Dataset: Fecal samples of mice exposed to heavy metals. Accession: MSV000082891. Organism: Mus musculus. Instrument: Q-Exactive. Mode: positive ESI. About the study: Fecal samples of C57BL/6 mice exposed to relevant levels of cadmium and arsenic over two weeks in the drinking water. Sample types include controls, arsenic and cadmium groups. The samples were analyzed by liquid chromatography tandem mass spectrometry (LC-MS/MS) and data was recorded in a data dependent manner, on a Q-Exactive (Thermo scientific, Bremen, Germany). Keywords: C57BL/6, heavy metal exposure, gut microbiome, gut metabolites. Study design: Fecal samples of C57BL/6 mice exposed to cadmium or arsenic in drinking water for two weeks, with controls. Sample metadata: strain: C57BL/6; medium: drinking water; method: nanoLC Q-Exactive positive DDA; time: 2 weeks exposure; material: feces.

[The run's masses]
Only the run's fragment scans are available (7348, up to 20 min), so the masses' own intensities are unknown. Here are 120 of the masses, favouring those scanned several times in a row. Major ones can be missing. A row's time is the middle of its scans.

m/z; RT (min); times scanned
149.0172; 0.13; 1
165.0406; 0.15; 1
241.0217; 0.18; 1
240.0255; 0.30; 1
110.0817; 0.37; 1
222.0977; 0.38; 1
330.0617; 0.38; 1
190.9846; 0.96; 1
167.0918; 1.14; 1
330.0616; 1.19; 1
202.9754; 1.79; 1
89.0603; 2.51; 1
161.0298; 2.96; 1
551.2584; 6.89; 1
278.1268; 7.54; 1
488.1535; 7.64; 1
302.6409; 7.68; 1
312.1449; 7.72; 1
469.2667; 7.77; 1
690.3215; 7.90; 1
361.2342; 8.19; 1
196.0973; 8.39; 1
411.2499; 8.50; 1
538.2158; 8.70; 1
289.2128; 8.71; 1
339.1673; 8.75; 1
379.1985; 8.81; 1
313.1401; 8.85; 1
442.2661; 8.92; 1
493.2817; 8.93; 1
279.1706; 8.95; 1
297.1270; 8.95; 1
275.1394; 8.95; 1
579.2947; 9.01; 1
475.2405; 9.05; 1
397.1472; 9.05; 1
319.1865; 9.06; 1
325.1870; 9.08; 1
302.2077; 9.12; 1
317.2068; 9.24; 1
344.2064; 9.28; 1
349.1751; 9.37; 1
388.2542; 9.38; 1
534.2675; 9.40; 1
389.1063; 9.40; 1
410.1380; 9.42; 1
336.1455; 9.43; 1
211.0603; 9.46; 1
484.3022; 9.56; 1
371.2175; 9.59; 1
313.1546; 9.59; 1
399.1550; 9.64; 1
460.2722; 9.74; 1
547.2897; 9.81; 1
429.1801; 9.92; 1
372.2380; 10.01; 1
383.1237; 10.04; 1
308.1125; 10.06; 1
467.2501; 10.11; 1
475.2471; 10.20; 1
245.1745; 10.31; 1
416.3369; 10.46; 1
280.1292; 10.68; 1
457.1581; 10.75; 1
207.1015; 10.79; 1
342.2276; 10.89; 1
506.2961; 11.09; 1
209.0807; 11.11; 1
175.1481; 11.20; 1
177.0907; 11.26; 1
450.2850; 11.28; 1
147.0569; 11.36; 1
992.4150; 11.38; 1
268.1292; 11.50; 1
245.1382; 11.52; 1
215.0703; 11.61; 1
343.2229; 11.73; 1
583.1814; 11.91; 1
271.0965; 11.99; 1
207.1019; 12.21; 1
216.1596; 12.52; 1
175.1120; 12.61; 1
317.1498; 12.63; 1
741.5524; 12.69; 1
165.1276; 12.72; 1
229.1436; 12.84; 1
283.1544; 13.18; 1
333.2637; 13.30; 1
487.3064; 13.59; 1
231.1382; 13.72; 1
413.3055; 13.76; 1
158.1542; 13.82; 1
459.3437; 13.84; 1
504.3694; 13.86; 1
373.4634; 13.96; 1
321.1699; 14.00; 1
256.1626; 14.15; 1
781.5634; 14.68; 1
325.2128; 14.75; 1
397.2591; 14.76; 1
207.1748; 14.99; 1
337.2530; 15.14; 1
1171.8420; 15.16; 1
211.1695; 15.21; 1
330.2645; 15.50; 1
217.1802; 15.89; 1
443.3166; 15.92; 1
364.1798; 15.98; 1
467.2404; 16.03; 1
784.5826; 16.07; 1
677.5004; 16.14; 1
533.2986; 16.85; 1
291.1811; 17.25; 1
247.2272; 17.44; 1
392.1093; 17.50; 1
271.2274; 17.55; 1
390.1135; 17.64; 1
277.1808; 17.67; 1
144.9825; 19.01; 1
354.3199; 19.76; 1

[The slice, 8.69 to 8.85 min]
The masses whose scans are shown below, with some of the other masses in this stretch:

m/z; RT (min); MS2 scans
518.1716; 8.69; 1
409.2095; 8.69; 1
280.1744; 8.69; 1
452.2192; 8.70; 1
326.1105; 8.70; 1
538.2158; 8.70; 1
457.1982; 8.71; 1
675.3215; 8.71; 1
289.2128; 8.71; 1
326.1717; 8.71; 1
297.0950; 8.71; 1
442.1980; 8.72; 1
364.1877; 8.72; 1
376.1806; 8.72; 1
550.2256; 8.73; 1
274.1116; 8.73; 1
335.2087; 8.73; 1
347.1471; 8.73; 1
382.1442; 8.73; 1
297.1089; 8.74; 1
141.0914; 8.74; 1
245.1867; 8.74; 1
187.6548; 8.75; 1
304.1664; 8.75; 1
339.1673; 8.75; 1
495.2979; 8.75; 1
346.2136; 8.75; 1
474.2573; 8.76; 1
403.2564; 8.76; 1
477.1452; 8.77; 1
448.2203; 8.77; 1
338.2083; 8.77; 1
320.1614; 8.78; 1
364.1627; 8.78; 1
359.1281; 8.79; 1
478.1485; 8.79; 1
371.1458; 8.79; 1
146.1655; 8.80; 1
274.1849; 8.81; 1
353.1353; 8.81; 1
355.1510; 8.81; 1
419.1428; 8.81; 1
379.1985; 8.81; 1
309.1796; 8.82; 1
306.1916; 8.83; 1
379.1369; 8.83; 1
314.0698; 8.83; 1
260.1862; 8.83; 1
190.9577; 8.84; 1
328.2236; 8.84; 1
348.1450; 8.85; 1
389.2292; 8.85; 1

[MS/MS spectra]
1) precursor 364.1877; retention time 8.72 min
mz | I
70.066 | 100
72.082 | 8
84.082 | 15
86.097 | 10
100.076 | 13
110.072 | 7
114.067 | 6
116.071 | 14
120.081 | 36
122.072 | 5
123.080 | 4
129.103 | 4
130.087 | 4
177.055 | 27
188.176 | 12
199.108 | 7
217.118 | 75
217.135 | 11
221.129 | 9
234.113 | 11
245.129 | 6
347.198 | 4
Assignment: Likely formula C18H25N3O5 ([M+H]+, ion C18H26N3O5+).
Peaks: m/z 70.066 C4H8N+; m/z 72.082 C4H10N+; m/z 84.082 C5H10N+; m/z 86.097 C5H12N+; m/z 100.076 C5H10NO+; m/z 110.072 C5H8N3+; m/z 114.067 C4H8N3O+; m/z 116.071 C5H10NO2+; m/z 120.081 C8H10N+; m/z 122.072 C6H8N3+; m/z 177.055 C10H9O3+; m/z 199.108 C9H15N2O3+; m/z 217.135 C13H17N2O+; m/z 221.129 C12H17N2O2+; m/z 234.113 C13H16NO3+; m/z 245.129 C14H17N2O2+

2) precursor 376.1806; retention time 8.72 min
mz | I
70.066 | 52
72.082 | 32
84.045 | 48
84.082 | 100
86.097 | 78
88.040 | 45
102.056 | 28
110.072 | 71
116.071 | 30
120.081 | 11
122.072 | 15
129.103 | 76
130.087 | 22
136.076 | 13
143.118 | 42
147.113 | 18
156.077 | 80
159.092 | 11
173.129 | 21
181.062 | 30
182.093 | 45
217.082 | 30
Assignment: By mass alone: 159.092 C10H11N2+, 156.077 C6H10N3O2+, 147.113 C6H15N2O2+, 120.081 C8H10N+, 116.071 C5H10NO2+, 102.056 C4H8NO2+, 88.040 C3H6NO2+, 86.097 C5H12N+, 84.082 C5H10N+, 84.045 C4H6NO+, 72.082 C4H10N+, 70.066 C4H8N+. Commonly read as 86.097 (leucine or isoleucine immonium), 84.082 (lysine or pipecolate immonium), 84.045 (glutamate or glutamine fragment), though other structures fit. No confident formula. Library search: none.

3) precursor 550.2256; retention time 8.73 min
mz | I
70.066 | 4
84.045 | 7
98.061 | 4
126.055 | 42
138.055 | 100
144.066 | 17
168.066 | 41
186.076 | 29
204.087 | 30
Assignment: Ion formula C22H36N3O13+; adduct and structure open. Likely class: Organooxygen compounds.
Peaks: m/z 70.066 C4H8N+; m/z 84.045 C4H6NO+; m/z 126.055 C6H8NO2+; m/z 138.055 C7H8NO2+; m/z 144.066 C6H10NO3+; m/z 168.066 C8H10NO3+; m/z 186.076 C8H12NO4+; m/z 204.087 C8H14NO5+

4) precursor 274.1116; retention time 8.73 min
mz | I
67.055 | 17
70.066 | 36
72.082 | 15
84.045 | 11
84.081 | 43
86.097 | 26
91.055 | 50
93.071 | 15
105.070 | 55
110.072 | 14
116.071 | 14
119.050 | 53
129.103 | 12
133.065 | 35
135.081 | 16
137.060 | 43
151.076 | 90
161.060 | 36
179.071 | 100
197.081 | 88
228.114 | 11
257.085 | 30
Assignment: Ion formula probably C12H20NO4S+.
Peaks: m/z 67.055 C5H7+; m/z 91.055 C7H7+; m/z 93.071 C7H9+; m/z 105.070 C8H9+; m/z 119.050 C8H7O+; m/z 133.065 C9H9O+; m/z 135.081 C9H11O+; m/z 137.060 C8H9O2+; m/z 151.076 C9H11O2+; m/z 161.060 C10H9O2+; m/z 179.071 C10H11O3+; m/z 197.081 C10H13O4+ (loss of C2H7NS); m/z 257.085 C12H17O4S+ (loss of NH3)

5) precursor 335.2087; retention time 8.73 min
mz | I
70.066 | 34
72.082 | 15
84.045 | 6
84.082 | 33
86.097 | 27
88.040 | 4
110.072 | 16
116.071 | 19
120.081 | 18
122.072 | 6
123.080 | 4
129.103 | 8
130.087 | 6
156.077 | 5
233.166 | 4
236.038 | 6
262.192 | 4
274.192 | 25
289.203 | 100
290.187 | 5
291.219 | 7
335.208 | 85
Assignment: Neutral losses: CH2O2 to 289.203. Tentative formulas, best first: C17H27N4O3+ 0.75. Top candidate: [M+H]+ of C17H26N4O3. Assuming C17H27N4O3+: assigned product ions: 291.219 C16H27N4O+, 290.187 C16H24N3O2+, 289.203 C16H25N4O+, 274.192 C16H24N3O+, 233.166 C14H21N2O+, 156.077 C6H10N3O2+, 130.087 C6H12NO2+, 129.103 C6H13N2O+, 122.072 C6H8N3+, 120.081 C8H10N+, 116.071 C5H10NO2+, 110.072 C5H8N3+, 88.040 C3H6NO2+, 86.097 C5H12N+, 84.082 C5H10N+, 84.045 C4H6NO+, 72.082 C4H10N+, 70.066 C4H8N+. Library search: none.

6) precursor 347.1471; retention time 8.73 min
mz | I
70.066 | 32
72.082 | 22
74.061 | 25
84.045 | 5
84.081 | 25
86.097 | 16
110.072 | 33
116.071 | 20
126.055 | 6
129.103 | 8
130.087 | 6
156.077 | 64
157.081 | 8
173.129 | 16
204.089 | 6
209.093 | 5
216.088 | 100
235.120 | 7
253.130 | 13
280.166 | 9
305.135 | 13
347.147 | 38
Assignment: By mass alone: 156.077 C6H10N3O2+, 116.071 C5H10NO2+, 86.097 C5H12N+, 84.081 C5H10N+, 84.045 C4H6NO+, 74.061 C3H8NO+, 72.082 C4H10N+, 70.066 C4H8N+. Commonly read as 86.097 (leucine or isoleucine immonium), 84.081 (lysine or pipecolate immonium), 70.066 (proline immonium), though other structures fit. Tentative formulas, best first: C15H19N6O4+ 0.20. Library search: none.

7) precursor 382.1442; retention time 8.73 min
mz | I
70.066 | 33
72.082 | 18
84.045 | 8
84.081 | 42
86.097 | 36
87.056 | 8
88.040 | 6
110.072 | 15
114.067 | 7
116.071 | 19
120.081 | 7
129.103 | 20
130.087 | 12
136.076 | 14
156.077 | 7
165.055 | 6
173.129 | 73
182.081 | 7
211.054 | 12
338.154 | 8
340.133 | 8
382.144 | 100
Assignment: Neutral losses: CO2 to 338.154. By mass alone: 156.077 C6H10N3O2+, 120.081 C8H10N+, 116.071 C5H10NO2+, 88.040 C3H6NO2+, 87.056 C3H7N2O+, 86.097 C5H12N+, 84.081 C5H10N+, 84.045 C4H6NO+, 72.082 C4H10N+, 70.066 C4H8N+. Commonly read as 86.097 (leucine or isoleucine immonium), 84.081 (lysine or pipecolate immonium), 70.066 (proline immonium), though other structures fit. Tentative formulas, best first: C17H24N3O5S+ 0.40. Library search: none.

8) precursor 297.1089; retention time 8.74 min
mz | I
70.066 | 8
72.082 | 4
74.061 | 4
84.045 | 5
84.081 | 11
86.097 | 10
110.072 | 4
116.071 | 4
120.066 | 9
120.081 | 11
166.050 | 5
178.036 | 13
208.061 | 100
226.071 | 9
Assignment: Likely formula C13H16N2O6 ([M+H]+, ion C13H17N2O6+).
Peaks: m/z 70.066 C4H8N+; m/z 74.061 C3H8NO+; m/z 84.045 C4H6NO+; m/z 84.081 C5H10N+; m/z 86.097 C5H12N+; m/z 116.071 C5H10NO2+; m/z 120.066 C4H10NO3+; m/z 120.081 C8H10N+; m/z 166.050 C8H8NO3+; m/z 178.036 C5H8NO6+; m/z 208.061 C10H10NO4+ (loss of C3H7NO2); m/z 226.071 C10H12NO5+ (loss of C3H5NO)

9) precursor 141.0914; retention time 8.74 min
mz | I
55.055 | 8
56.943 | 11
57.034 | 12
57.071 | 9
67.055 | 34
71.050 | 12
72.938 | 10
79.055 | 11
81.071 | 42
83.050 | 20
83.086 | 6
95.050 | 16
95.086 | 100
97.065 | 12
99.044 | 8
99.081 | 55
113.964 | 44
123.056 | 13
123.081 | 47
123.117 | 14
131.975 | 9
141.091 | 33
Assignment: Likely formula C8H12O2 ([M+H]+, ion C8H13O2+).
Peaks: m/z 55.055 C4H7+ (loss of C4H6O2); m/z 57.034 C3H5O+ (loss of C5H8O); m/z 57.071 C4H9+ (loss of C4H4O2); m/z 67.055 C5H7+ (loss of C3H6O2); m/z 71.050 C4H7O+ (loss of C4H6O); m/z 79.055 C6H7+ (loss of C2H6O2); m/z 81.071 C6H9+ (loss of C2H4O2); m/z 83.050 C5H7O+ (loss of C3H6O); m/z 83.086 C6H11+ (loss of C2H2O2); m/z 95.050 C6H7O+ (loss of C2H6O); m/z 95.086 C7H11+ (loss of CH2O2); m/z 97.065 C6H9O+ (loss of C2H4O); m/z 99.044 C5H7O2+ (loss of C3H6); m/z 99.081 C6H11O+ (loss of C2H2O); m/z 123.081 C8H11O+ (loss of H2O); m/z 141.091 precursor

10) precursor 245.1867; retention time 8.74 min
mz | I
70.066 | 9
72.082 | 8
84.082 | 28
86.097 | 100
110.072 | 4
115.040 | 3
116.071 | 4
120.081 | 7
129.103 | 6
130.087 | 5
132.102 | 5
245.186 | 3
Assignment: Likely formula C12H24N2O3 ([M+H]+, ion C12H25N2O3+). Likely class: Carboxylic acids and derivatives.
Peaks: m/z 70.066 C4H8N+; m/z 72.082 C4H10N+; m/z 84.082 C5H10N+; m/z 86.097 C5H12N+; m/z 116.071 C5H10NO2+; m/z 120.081 C8H10N+; m/z 129.103 C6H13N2O+; m/z 130.087 C6H12NO2+; m/z 132.102 C6H14NO2+; m/z 245.186 precursor

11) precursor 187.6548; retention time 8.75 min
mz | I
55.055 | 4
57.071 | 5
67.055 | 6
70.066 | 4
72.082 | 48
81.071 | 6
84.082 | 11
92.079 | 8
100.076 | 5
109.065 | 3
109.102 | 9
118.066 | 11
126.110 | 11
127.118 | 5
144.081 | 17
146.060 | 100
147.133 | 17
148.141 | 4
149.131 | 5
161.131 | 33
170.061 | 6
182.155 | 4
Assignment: No confident formula. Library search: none.

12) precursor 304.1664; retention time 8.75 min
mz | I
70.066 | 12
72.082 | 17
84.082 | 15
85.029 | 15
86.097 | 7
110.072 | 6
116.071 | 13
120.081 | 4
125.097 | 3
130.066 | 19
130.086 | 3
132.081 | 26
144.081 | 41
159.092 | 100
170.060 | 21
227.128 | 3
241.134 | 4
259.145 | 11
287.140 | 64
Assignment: [M+H]+ of C16H21N3O3; probably tryptophylvaline, CC(C)C(NC(=O)C(N)Cc1c[nH]c2ccccc12)C(=O)O or a near isomer. Likely class: Carboxylic acids and derivatives.
Peaks: m/z 70.066 C4H8N+; m/z 72.082 C4H10N+; m/z 84.082 C5H10N+; m/z 85.029 C4H5O2+; m/z 86.097 C5H12N+; m/z 110.072 C5H8N3+; m/z 116.071 C5H10NO2+; m/z 130.066 C9H8N+; m/z 132.081 C9H10N+; m/z 144.081 C10H10N+; m/z 159.092 C10H11N2+; m/z 170.060 C11H8NO+; m/z 259.145 C15H19N2O2+ (loss of CH3NO); m/z 287.140 C16H19N2O3+ (loss of NH3)

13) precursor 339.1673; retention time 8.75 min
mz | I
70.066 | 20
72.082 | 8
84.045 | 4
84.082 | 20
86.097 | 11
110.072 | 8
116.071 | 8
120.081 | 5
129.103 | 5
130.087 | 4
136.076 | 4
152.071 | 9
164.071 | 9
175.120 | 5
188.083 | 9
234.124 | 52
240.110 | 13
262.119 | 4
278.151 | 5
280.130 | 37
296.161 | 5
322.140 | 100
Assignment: Ion formula C15H23N4O5+; adduct and structure open. Likely class: Carboxylic acids and derivatives.
Peaks: m/z 70.066 C4H8N+; m/z 72.082 C4H10N+; m/z 84.082 C5H10N+; m/z 86.097 C5H12N+; m/z 110.072 C5H8N3+; m/z 116.071 C5H10NO2+; m/z 120.081 C8H10N+; m/z 129.103 C6H13N2O+; m/z 130.087 C6H12NO2+; m/z 152.071 C8H10NO2+; m/z 164.071 C9H10NO2+; m/z 175.120 C6H15N4O2+; m/z 188.083 C10H10N3O+; m/z 234.124 C12H16N3O2+; m/z 278.151 C14H20N3O3+ (loss of CH3NO2); m/z 280.130 C13H18N3O4+ (loss of C2H5NO); m/z 296.161 C14H22N3O4+ (loss of HNCO); m/z 322.140 C15H20N3O5+ (loss of NH3)

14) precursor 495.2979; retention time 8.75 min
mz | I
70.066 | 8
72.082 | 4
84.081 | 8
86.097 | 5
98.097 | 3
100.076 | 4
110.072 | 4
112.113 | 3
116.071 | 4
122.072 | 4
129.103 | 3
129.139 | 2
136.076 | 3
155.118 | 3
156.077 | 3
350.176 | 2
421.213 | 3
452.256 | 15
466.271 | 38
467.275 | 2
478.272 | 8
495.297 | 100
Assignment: Likely formula C28H38N4O4 ([M+H]+, ion C28H39N4O4+).
Peaks: m/z 70.066 C4H8N+; m/z 72.082 C4H10N+; m/z 84.081 C5H10N+; m/z 86.097 C5H12N+; m/z 98.097 C6H12N+; m/z 100.076 C5H10NO+; m/z 110.072 C5H8N3+; m/z 112.113 C7H14N+; m/z 116.071 C5H10NO2+; m/z 122.072 C6H8N3+; m/z 129.103 C6H13N2O+; m/z 129.139 C7H17N2+; m/z 136.076 C8H10NO+; m/z 155.118 C8H15N2O+; m/z 156.077 C6H10N3O2+; m/z 350.176 C22H24NO3+; m/z 421.213 C25H29N2O4+ (loss of C3H10N2); m/z 452.256 C26H34N3O4+ (loss of C2H5N); m/z 466.271 C27H36N3O4+ (loss of CH3N); m/z 478.272 C28H36N3O4+ (loss of NH3); m/z 495.297 precursor
Candidates for C28H38N4O4 [M+H]+, with the chance of each: O=C1CC2NCCCNCCCCN(CCCN1)C(=O)CCc1ccc(O)c(c1)Oc1ccc2cc1 (in silico) (11%); O=C1CC(c2ccc(O)cc2)NCCCNCCCCN(C(=O)C=Cc2ccc(O)cc2)CCCN1 (4%); O=C1CC2NCCCNCCCCN(CCCN1)C(=O)C(Cc1ccc(O)cc1)c1cc2ccc1O (in silico) (3%); something else (82%)

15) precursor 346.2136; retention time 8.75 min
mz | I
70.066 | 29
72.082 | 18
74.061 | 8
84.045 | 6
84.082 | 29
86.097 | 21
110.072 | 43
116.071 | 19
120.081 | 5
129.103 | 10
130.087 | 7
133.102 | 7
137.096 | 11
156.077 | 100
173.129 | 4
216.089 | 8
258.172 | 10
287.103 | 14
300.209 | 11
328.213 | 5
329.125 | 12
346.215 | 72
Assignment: Likely formula C19H27N3O3 ([M+H]+, ion C19H28N3O3+). Likely class: Carboxylic acids and derivatives.
Peaks: m/z 70.066 C4H8N+; m/z 72.082 C4H10N+; m/z 74.061 C3H8NO+; m/z 84.045 C4H6NO+; m/z 84.082 C5H10N+; m/z 86.097 C5H12N+; m/z 110.072 C5H8N3+; m/z 116.071 C5H10NO2+; m/z 120.081 C8H10N+; m/z 129.103 C6H13N2O+; m/z 130.087 C6H12NO2+; m/z 133.102 C10H13+; m/z 137.096 C9H13O+; m/z 156.077 C6H10N3O2+; m/z 173.129 C8H17N2O2+; m/z 300.209 C18H26N3O+ (loss of CH2O2); m/z 346.215 precursor

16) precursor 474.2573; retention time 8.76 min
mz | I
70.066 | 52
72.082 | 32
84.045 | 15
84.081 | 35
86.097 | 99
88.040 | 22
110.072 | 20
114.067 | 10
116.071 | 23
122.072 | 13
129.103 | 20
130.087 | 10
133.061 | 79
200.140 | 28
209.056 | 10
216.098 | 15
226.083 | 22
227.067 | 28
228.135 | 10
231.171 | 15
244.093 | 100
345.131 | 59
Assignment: Likely formula C20H35N5O8 ([M+H]+, ion C20H36N5O8+).
Peaks: m/z 70.066 C4H8N+; m/z 72.082 C4H10N+; m/z 84.045 C4H6NO+; m/z 84.081 C5H10N+; m/z 86.097 C5H12N+; m/z 88.040 C3H6NO2+; m/z 110.072 C5H8N3+; m/z 114.067 C4H8N3O+; m/z 116.071 C5H10NO2+; m/z 122.072 C6H8N3+; m/z 129.103 C6H13N2O+; m/z 130.087 C6H12NO2+; m/z 133.061 C4H9N2O3+; m/z 200.140 C9H18N3O2+; m/z 209.056 C9H9N2O4+; m/z 216.098 C8H14N3O4+; m/z 226.083 C9H12N3O4+; m/z 227.067 C9H11N2O5+; m/z 228.135 C10H18N3O3+; m/z 231.171 C11H23N2O3+; m/z 244.093 C9H14N3O5+; m/z 345.131 C14H21N2O8+

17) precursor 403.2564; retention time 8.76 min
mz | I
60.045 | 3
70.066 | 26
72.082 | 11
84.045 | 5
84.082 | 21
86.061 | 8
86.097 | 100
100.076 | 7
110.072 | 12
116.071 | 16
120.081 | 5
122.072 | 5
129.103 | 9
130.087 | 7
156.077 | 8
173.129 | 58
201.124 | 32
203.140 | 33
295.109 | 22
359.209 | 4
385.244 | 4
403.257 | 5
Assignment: Likely formula C18H34N4O6 ([M+H]+, ion C18H35N4O6+).
Peaks: m/z 70.066 C4H8N+; m/z 72.082 C4H10N+; m/z 84.045 C4H6NO+; m/z 84.082 C5H10N+; m/z 86.061 C4H8NO+; m/z 86.097 C5H12N+; m/z 100.076 C5H10NO+; m/z 110.072 C5H8N3+; m/z 116.071 C5H10NO2+; m/z 120.081 C8H10N+; m/z 122.072 C6H8N3+; m/z 129.103 C6H13N2O+; m/z 130.087 C6H12NO2+; m/z 156.077 C6H10N3O2+; m/z 173.129 C8H17N2O2+; m/z 201.124 C9H17N2O3+; m/z 203.140 C9H19N2O3+; m/z 403.257 precursor

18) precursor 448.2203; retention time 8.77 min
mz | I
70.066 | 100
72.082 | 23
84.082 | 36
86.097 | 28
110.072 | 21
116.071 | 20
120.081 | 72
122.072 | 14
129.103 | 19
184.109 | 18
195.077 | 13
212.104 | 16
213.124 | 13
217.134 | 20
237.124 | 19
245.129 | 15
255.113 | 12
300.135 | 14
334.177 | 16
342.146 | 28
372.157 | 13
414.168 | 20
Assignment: Likely formula C21H29N5O6 ([M+H]+, ion C21H30N5O6+). Likely class: Polypeptides.
Peaks: m/z 70.066 C4H8N+; m/z 72.082 C4H10N+; m/z 84.082 C5H10N+; m/z 86.097 C5H12N+; m/z 110.072 C5H8N3+; m/z 116.071 C5H10NO2+; m/z 120.081 C8H10N+; m/z 122.072 C6H8N3+; m/z 129.103 C6H13N2O+; m/z 184.109 C8H14N3O2+; m/z 195.077 C9H11N2O3+; m/z 212.104 C9H14N3O3+; m/z 213.124 C10H17N2O3+; m/z 217.134 C13H17N2O+; m/z 237.124 C12H17N2O3+; m/z 245.129 C14H17N2O2+; m/z 255.113 C15H15N2O2+; m/z 300.135 C16H18N3O3+; m/z 334.177 C17H24N3O4+; m/z 342.146 C18H20N3O4+; m/z 372.157 C19H22N3O5+ (loss of C2H8N2O)
Candidates for C21H29N5O6 [M+H]+, with the chance of each: CC(NC(=O)C(Cc1ccccc1)NC(=O)C1CCCN1C(=O)C(N)CC(N)=O)C(=O)O (in silico) (14%); something else (86%)

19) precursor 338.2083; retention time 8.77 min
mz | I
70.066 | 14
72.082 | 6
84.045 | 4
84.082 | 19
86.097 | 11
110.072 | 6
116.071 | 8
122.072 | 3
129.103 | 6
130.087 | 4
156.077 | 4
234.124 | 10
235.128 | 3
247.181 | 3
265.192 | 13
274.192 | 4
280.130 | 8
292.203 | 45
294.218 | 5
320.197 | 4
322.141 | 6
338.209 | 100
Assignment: Likely formula C17H27N3O4 ([M+H]+, ion C17H28N3O4+).
Peaks: m/z 70.066 C4H8N+; m/z 72.082 C4H10N+; m/z 84.045 C4H6NO+; m/z 84.082 C5H10N+; m/z 86.097 C5H12N+; m/z 110.072 C5H8N3+; m/z 116.071 C5H10NO2+; m/z 122.072 C6H8N3+; m/z 129.103 C6H13N2O+; m/z 130.087 C6H12NO2+; m/z 156.077 C6H10N3O2+; m/z 234.124 C12H16N3O2+; m/z 247.181 C15H23N2O+ (loss of C2H5NO3); m/z 265.192 C15H25N2O2+ (loss of C2H3NO2); m/z 274.192 C16H24N3O+ (loss of CH2O2 + H2O); m/z 280.130 C13H18N3O4+ (loss of C4H10); m/z 292.203 C16H26N3O2+ (loss of CH2O2); m/z 294.218 C16H28N3O2+ (loss of CO2); m/z 320.197 C17H26N3O3+ (loss of H2O); m/z 338.209 precursor

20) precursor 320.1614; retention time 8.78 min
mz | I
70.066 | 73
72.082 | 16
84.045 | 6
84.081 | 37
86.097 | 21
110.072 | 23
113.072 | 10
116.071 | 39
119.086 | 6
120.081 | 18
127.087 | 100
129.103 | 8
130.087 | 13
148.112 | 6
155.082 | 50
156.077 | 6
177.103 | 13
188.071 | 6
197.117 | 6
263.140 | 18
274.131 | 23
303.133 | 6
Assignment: Ion formula C16H22N3O4+; adduct and structure open.
Peaks: m/z 70.066 C4H8N+; m/z 72.082 C4H10N+; m/z 84.045 C4H6NO+; m/z 84.081 C5H10N+; m/z 86.097 C5H12N+; m/z 110.072 C5H8N3+; m/z 113.072 C5H9N2O+; m/z 116.071 C5H10NO2+; m/z 119.086 C9H11+; m/z 120.081 C8H10N+; m/z 127.087 C6H11N2O+; m/z 129.103 C6H13N2O+; m/z 130.087 C6H12NO2+; m/z 148.112 C10H14N+; m/z 155.082 C7H11N2O2+; m/z 156.077 C6H10N3O2+; m/z 177.103 C10H13N2O+; m/z 188.071 C11H10NO2+; m/z 197.117 C11H17O3+; m/z 263.140 C14H19N2O3+ (loss of C2H3NO); m/z 303.133 C16H19N2O4+ (loss of NH3)

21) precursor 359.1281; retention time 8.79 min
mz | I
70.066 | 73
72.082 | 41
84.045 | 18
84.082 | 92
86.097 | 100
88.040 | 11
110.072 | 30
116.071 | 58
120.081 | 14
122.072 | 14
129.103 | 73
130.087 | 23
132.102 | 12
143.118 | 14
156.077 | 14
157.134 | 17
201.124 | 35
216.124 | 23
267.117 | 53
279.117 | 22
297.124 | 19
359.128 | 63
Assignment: By mass alone: 156.077 C6H10N3O2+, 120.081 C8H10N+, 116.071 C5H10NO2+, 88.040 C3H6NO2+, 86.097 C5H12N+, 84.082 C5H10N+, 84.045 C4H6NO+, 72.082 C4H10N+, 70.066 C4H8N+. Commonly read as 86.097 (leucine or isoleucine immonium), 84.082 (lysine or pipecolate immonium), 84.045 (glutamate or glutamine fragment), though other structures fit. No confident formula. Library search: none.

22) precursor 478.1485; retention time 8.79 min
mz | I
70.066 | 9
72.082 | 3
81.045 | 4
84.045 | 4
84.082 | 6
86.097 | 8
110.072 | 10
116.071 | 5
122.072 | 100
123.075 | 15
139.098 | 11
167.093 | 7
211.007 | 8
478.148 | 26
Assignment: By mass alone: 139.098 C6H11N4+, 122.072 C6H8N3+, 86.097 C5H12N+, 84.082 C5H10N+, 70.066 C4H8N+. No confident formula. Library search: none.

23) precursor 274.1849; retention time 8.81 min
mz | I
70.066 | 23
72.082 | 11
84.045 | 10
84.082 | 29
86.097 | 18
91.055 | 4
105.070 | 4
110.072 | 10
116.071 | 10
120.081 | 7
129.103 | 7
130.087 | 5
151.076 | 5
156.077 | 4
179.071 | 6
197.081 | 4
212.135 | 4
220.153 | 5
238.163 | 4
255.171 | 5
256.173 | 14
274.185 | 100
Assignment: Neutral losses: 3 H2O to 220.153. By mass alone: 116.071 C5H10NO2+, 86.097 C5H12N+, 84.082 C5H10N+, 84.045 C4H6NO+, 72.082 C4H10N+, 70.066 C4H8N+. Commonly read as 86.097 (leucine or isoleucine immonium), 84.082 (lysine or pipecolate immonium), 84.045 (glutamate or glutamine fragment), though other structures fit. Tentative formulas, best first: C14H28NO2S+ 0.17. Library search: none.

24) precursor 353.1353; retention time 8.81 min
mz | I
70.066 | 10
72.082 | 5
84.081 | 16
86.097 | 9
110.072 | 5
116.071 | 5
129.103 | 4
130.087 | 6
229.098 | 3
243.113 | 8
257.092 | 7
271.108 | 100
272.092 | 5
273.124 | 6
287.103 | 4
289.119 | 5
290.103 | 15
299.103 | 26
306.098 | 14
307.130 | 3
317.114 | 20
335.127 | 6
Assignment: Ion formula C16H21N2O7+; adduct and structure open.
Peaks: m/z 70.066 C4H8N+; m/z 72.082 C4H10N+; m/z 84.081 C5H10N+; m/z 86.097 C5H12N+; m/z 116.071 C5H10NO2+; m/z 130.087 C6H12NO2+; m/z 243.113 C14H15N2O2+; m/z 257.092 C14H13N2O3+; m/z 271.108 C15H15N2O3+; m/z 272.092 C15H14NO4+; m/z 273.124 C15H17N2O3+ (loss of CH4O4); m/z 287.103 C15H15N2O4+; m/z 289.119 C15H17N2O4+ (loss of CH2O2 + H2O); m/z 290.103 C15H16NO5+ (loss of CH5NO2); m/z 299.103 C16H15N2O4+ (loss of 3 H2O); m/z 306.098 C15H16NO6+ (loss of CH5NO); m/z 317.114 C16H17N2O5+ (loss of 2 H2O); m/z 335.127 C16H19N2O6+ (loss of H2O)

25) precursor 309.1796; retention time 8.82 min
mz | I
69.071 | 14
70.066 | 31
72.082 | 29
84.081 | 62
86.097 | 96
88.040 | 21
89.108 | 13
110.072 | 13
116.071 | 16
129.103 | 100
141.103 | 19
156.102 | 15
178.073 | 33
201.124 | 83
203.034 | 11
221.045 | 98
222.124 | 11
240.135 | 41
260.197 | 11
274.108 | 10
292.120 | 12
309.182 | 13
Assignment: Ion formula probably C16H25N2O4+. A better scan would help confirm this.
Peaks: m/z 69.071 C5H9+; m/z 70.066 C4H8N+; m/z 72.082 C4H10N+; m/z 84.081 C5H10N+; m/z 86.097 C5H12N+; m/z 88.040 C3H6NO2+; m/z 89.108 C4H13N2+; m/z 116.071 C5H10NO2+; m/z 129.103 C6H13N2O+; m/z 141.103 C7H13N2O+; m/z 156.102 C8H14NO2+; m/z 201.124 C9H17N2O3+; m/z 309.182 precursor

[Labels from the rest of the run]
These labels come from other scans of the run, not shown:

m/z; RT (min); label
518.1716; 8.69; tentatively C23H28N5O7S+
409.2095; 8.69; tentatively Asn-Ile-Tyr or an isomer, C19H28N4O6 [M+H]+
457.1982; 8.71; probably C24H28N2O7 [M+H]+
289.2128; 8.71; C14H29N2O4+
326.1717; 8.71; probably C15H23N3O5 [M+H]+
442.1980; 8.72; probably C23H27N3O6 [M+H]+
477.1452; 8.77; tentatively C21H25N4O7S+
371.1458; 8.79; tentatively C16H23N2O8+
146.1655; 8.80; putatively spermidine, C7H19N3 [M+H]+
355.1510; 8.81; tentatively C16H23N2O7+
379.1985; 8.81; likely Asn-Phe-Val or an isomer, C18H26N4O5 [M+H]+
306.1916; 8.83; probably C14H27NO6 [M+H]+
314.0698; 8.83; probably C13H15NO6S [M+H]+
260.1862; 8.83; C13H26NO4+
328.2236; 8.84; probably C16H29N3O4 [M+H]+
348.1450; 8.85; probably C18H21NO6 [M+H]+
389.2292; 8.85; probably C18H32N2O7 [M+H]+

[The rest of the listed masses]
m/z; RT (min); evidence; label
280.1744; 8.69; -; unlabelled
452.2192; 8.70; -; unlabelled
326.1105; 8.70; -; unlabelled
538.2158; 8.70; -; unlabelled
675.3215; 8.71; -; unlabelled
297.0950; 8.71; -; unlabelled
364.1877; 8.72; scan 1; probably C18H25N3O5 [M+H]+
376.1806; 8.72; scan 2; unlabelled
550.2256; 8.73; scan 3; C22H36N3O13+
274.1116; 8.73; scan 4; tentatively C12H20NO4S+
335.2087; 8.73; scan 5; unlabelled
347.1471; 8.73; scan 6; unlabelled
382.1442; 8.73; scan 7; unlabelled
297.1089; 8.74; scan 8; probably C13H16N2O6 [M+H]+
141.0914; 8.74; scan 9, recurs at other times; probably C8H12O2 [M+H]+ (perhaps background, or a peak's tail)
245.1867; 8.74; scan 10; probably C12H24N2O3 [M+H]+
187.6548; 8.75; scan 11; unlabelled
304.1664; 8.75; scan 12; likely tryptophylvaline or an isomer, C16H21N3O3 [M+H]+
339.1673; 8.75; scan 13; C15H23N4O5+
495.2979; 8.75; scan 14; probably C28H38N4O4 [M+H]+
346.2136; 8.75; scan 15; probably C19H27N3O3 [M+H]+
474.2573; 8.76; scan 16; probably C20H35N5O8 [M+H]+
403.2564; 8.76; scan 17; probably C18H34N4O6 [M+H]+
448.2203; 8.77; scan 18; probably C21H29N5O6 [M+H]+
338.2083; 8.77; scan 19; probably C17H27N3O4 [M+H]+
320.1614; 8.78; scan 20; C16H22N3O4+
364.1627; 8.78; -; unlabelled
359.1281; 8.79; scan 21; unlabelled
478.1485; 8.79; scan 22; unlabelled
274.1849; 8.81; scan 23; unlabelled
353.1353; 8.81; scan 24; C16H21N2O7+
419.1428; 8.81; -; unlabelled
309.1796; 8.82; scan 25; tentatively C16H25N2O4+
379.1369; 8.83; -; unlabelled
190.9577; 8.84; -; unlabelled